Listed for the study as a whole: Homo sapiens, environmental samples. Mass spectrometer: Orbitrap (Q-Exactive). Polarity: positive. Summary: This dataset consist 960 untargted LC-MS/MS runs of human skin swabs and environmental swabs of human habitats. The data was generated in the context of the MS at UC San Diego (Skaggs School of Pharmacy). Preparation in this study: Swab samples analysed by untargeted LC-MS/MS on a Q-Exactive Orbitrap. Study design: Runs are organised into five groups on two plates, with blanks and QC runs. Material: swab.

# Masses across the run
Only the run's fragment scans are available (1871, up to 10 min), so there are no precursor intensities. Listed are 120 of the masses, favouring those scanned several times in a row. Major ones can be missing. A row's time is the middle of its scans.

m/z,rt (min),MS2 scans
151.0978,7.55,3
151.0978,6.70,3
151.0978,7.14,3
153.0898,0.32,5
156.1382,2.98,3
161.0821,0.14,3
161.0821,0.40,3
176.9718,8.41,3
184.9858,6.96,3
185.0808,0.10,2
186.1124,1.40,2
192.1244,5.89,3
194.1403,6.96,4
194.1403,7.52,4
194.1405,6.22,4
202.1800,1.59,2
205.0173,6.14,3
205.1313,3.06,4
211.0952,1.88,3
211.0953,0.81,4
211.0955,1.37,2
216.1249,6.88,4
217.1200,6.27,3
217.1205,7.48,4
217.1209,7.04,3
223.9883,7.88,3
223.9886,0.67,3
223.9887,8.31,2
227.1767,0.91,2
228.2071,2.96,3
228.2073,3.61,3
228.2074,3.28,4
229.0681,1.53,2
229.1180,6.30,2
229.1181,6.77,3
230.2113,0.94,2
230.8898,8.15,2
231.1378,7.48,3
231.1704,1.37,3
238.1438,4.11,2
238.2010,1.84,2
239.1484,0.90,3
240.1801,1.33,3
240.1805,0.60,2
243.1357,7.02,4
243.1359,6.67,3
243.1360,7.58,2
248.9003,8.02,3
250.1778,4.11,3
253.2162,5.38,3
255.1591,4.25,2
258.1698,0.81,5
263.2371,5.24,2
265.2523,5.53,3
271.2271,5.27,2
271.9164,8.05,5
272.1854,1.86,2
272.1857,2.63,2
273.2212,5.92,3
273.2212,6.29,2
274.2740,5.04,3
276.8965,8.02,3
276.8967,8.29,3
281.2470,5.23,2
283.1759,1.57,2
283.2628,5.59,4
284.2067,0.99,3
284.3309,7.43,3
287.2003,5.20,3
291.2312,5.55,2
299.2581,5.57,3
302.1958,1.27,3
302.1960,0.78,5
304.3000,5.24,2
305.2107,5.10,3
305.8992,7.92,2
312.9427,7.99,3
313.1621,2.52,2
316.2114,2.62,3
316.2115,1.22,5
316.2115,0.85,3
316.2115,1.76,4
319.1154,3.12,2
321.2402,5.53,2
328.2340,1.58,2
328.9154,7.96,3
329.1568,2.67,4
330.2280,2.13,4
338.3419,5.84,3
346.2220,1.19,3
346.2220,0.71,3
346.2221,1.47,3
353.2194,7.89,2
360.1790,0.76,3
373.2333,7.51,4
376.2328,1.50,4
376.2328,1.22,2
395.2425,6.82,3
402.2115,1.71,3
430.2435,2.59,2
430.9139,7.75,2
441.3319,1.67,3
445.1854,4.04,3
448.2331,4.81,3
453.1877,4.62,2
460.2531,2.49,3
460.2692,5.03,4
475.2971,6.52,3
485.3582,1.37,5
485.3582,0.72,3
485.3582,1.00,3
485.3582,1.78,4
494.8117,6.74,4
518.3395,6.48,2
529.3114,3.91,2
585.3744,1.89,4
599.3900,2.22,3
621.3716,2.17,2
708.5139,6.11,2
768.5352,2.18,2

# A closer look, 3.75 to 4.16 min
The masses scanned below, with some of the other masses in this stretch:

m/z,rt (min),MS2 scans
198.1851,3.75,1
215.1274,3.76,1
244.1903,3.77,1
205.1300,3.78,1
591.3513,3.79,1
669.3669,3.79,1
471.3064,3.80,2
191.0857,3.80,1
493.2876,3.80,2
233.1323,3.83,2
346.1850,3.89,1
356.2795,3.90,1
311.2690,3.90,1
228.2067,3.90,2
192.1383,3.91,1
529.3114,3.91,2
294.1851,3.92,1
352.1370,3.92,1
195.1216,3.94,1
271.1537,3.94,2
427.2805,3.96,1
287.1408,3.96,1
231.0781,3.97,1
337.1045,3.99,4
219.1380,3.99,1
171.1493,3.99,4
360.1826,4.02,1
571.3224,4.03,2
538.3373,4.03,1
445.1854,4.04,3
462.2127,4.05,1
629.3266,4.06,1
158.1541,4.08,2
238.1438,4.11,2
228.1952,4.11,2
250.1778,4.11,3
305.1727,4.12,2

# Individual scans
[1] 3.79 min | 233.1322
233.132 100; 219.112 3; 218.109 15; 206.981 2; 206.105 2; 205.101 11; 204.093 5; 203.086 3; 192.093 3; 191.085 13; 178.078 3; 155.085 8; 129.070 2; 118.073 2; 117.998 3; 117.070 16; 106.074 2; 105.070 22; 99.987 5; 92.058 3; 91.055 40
Composition C18H17+; not identified further. Confidence 1.00.
Peak formulas, by exact mass: m/z 91.055 C7H7+; m/z 105.070 C8H9+; m/z 117.070 C9H9+; m/z 129.070 C10H9+; m/z 155.085 C12H11+ loss of C6H6; m/z 191.085 C15H11+ loss of C3H6; m/z 203.086 C16H11+ loss of C2H6; m/z 204.093 C16H12+•; m/z 205.101 C16H13+ loss of C2H4; m/z 218.109 C17H14+•; m/z 233.132 C18H17+ (precursor)

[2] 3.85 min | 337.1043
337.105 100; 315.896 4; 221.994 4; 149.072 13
Ion formula probably C18H18NaO5+. This ion alone may not settle the call.

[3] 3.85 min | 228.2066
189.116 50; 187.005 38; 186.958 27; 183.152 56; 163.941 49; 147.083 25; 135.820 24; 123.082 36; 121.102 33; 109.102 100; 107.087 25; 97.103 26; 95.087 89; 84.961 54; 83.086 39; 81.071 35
Low-mass fragments fit 109.102 C8H13+, 83.086 C6H11+.

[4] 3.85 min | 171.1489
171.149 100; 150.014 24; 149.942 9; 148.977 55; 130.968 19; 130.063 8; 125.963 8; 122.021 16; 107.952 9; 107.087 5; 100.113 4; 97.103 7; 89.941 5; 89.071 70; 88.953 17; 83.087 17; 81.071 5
Ion formula probably C9H19N2O+.

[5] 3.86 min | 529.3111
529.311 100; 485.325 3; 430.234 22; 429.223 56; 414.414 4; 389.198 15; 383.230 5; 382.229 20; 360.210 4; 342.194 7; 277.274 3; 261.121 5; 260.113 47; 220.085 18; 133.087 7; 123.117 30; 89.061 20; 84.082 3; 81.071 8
Low-mass fragments fit 133.087 C6H13O3+, 123.117 C9H15+.

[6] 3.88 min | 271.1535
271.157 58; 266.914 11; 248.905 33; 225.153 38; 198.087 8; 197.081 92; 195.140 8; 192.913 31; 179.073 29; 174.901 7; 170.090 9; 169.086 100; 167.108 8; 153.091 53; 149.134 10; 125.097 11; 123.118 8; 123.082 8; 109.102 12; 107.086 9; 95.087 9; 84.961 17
Neutral losses: C6H10O4 to 125.097. Low-mass fragments fit 125.097 C8H13O+, 123.118 C9H15+, 107.086 C8H11+. Ranked ion formulas (unconfirmed): C14H23O5+, score 0.30.

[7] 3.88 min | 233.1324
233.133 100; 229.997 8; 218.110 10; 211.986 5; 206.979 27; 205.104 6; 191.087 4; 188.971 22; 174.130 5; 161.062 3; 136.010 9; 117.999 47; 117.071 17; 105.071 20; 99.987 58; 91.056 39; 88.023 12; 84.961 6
Composition C18H17+; not identified further. This scan alone may not settle the call.

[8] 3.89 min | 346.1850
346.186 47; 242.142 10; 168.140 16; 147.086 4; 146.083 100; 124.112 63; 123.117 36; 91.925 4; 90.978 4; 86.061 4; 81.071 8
Low-mass fragments fit 124.112 C8H14N+, 123.117 C9H15+.

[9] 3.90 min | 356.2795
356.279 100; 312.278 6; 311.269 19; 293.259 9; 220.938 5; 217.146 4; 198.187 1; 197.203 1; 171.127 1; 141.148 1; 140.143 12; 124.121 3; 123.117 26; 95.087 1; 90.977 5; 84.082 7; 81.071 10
Composition C20H38NO4+; not identified further. This scan alone may not settle the call.

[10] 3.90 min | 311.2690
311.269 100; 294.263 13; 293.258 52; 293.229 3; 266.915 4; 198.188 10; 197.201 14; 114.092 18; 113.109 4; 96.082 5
Ion formula probably C18H35N2O2+. This scan alone may not settle the call. Confidence 0.85.
Peak formulas, by exact mass: m/z 114.092 C6H12NO+; m/z 197.201 C12H25N2+; m/z 293.258 C18H33N2O+ loss of H2O; m/z 311.269 C18H35N2O2+ (precursor)

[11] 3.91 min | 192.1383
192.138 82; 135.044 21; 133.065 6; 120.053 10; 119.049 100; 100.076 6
Composition C12H18NO+; not identified further. Confidence 1.00.
Peak formulas, by exact mass: m/z 100.076 C5H10NO+ loss of C7H8; m/z 119.049 C8H7O+ loss of C4H11N; m/z 133.065 C9H9O+ loss of C3H9N; m/z 192.138 C12H18NO+ (precursor)

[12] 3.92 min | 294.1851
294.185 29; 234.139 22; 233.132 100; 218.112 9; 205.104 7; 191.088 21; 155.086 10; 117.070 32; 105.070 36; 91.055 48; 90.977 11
Composition C20H24NO+; not identified further. Confidence 1.00. Class: Dibenzocycloheptenes.
Peak formulas, by exact mass: m/z 91.055 C7H7+; m/z 105.070 C8H9+; m/z 117.070 C9H9+; m/z 155.086 C12H11+; m/z 233.132 C18H17+ loss of C2H7NO; m/z 294.185 C20H24NO+ (precursor)

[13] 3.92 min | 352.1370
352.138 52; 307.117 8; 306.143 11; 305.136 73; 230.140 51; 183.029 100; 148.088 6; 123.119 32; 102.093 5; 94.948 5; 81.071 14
Low-mass fragments fit 81.071 C6H9+. Ranked ion formulas (unconfirmed): C15H23NNaO7+, score 0.35.

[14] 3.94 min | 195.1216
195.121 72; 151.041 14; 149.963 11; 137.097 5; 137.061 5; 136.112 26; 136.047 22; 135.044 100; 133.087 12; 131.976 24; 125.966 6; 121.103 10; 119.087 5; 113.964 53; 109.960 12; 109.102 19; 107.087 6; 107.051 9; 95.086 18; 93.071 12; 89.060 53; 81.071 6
Ion formula probably C11H16NO2+. The selected precursor is its M+1 isotope peak. Confidence 0.74.

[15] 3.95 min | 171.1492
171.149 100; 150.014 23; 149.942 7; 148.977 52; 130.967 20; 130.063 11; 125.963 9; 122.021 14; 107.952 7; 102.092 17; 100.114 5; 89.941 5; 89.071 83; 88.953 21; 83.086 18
Composition C9H19N2O+; not identified further. This scan alone may not settle the call.

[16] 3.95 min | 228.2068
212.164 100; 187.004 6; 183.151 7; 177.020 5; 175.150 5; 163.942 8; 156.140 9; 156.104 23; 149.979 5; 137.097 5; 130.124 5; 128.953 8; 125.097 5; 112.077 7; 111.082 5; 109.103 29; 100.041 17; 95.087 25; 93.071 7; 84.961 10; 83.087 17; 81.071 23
Ion formula probably C12H26N3O+. The call may need more than this one scan.

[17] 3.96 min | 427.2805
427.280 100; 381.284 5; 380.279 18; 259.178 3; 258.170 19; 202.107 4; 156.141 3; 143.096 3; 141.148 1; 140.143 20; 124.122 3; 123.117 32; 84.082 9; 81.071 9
Ion formula probably C22H39N2O6+. Confidence 0.68.
Peak formulas, by exact mass: m/z 81.071 C6H9+; m/z 123.117 C9H15+; m/z 140.143 C9H18N+; m/z 202.107 C9H16NO4+; m/z 258.170 C13H24NO4+; m/z 427.280 C22H39N2O6+ (precursor)

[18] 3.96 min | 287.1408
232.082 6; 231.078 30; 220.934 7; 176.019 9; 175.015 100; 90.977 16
Ion formula probably C14H24O4P+. Confidence 0.64.
Structure candidates for C14H23O4P [M+H]+, most likely first: dibutyl phenyl phosphate, CCCCOP(=O)(OCCCC)Oc1ccccc1 (38%); none of these (62%)
Peak formulas, by exact mass: m/z 175.015 C6H8O4P+; m/z 231.078 C10H16O4P+ loss of C4H8

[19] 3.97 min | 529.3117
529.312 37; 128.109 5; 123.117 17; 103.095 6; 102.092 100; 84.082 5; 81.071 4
Low-mass fragments fit 123.117 C9H15+, 102.092 C5H12NO+. Ranked ion formulas (unconfirmed): C26H45N2O9+, score 0.08.

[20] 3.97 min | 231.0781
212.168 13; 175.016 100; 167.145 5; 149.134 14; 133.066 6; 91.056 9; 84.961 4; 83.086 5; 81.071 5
Ion formula probably C12H16KO2+. This ion alone may not settle the call. Confidence 0.50.
Peak formulas, by exact mass: m/z 81.071 C6H9+; m/z 83.086 C6H11+; m/z 133.066 C9H9O+ loss of C3H7KO; m/z 175.016 C8H8KO2+ loss of C4H8

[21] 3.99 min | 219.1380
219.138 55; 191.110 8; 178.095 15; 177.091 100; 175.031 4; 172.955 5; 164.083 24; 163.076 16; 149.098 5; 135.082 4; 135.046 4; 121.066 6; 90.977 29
C14H19O2+; most likely C14H18O2 as [M+H]+. No structure assigned. Confidence 0.72.
Structure candidates for C14H18O2 [M+H]+, most likely first: 2,2,7,7-tetramethyl-3,6-dihydrofuro[3,2-g][1]benzofuran, CC1(C)Cc2ccc3c(c2O1)OC(C)(C)C3 (22%); 2,2-dimethyl-7-(2-methylprop-2-enoxy)-3H-1-benzofuran, C=C(C)COc1cccc2c1OC(C)(C)C2 (16%); 3,8-dimethyl-2,3,4,7,8,9-hexahydropyrano[2,3-g]chromene, CC1COc2cc3c(cc2C1)OCC(C)C3 (6%); none of these (56%)
Peak formulas, by exact mass: m/z 163.076 C10H11O2+ loss of C4H8; m/z 164.083 C10H12O2+•; m/z 177.091 C11H13O2+ loss of C3H6; m/z 219.138 C14H19O2+ (precursor)

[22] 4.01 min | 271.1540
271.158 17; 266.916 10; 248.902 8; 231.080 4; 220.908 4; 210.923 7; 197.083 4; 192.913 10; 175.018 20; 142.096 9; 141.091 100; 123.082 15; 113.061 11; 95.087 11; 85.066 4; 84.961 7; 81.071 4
C14H23O5+; most likely C14H22O5 as [M+H]+. No structure assigned. This scan alone may not settle the call. Confidence 0.90.
Peak formulas, by exact mass: m/z 81.071 C6H9+; m/z 85.066 C5H9O+; m/z 141.091 C8H13O2+; m/z 271.158 C14H23O5+ (precursor)

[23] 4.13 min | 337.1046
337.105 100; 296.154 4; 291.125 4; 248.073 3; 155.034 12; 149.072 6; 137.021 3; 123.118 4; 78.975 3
Ion formula probably C18H18NaO5+. This ion alone may not settle the call.

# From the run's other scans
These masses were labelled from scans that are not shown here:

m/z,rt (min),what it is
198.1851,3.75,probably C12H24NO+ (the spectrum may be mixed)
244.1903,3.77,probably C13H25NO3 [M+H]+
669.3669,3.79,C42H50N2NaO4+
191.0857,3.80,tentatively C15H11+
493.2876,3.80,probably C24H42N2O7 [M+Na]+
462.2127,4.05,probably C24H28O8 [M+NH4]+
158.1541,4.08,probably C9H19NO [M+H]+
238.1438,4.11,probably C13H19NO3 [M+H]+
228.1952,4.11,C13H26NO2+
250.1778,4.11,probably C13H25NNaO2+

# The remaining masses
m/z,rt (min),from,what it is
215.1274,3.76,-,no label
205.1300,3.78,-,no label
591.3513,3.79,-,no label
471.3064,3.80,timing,probably [M+H]+ of the molecule that gives 493.2876 (C24H42N2O7)
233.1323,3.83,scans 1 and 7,C18H17+
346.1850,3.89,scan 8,no label
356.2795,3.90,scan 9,probably C20H38NO4+
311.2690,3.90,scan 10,tentatively C18H35N2O2+
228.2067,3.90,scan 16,tentatively C12H26N3O+
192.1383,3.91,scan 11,C12H18NO+
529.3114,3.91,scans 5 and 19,no label
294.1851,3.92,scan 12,C20H24NO+
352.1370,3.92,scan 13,no label
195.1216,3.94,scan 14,perhaps an isotope peak of C11H16NO2+
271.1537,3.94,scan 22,probably C14H22O5 [M+H]+
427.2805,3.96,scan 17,tentatively C22H39N2O6+
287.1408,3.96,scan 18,tentatively C14H24O4P+
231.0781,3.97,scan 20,tentatively C12H16KO2+
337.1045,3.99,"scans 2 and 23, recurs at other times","tentatively C18H18NaO5+ (perhaps background, or a peak's tail)"
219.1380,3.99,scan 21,probably C14H18O2 [M+H]+
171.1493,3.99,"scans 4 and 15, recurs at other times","tentatively C9H19N2O+ (perhaps background, or a peak's tail)"
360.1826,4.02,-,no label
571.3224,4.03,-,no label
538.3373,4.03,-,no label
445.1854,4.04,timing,probably [M+H]+ of the molecule that gives 462.2127 (C24H28O8)
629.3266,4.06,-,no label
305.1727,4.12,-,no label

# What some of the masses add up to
- At 3.80 min, 2 masses probably come from one molecule, C24H42N2O7: 493.2876 [M+Na]+ and 471.3064 [M+H]+.
- At 4.05 min, 2 masses probably come from one molecule, C24H28O8: 462.2127 [M+NH4]+ and 445.1854 [M+H]+.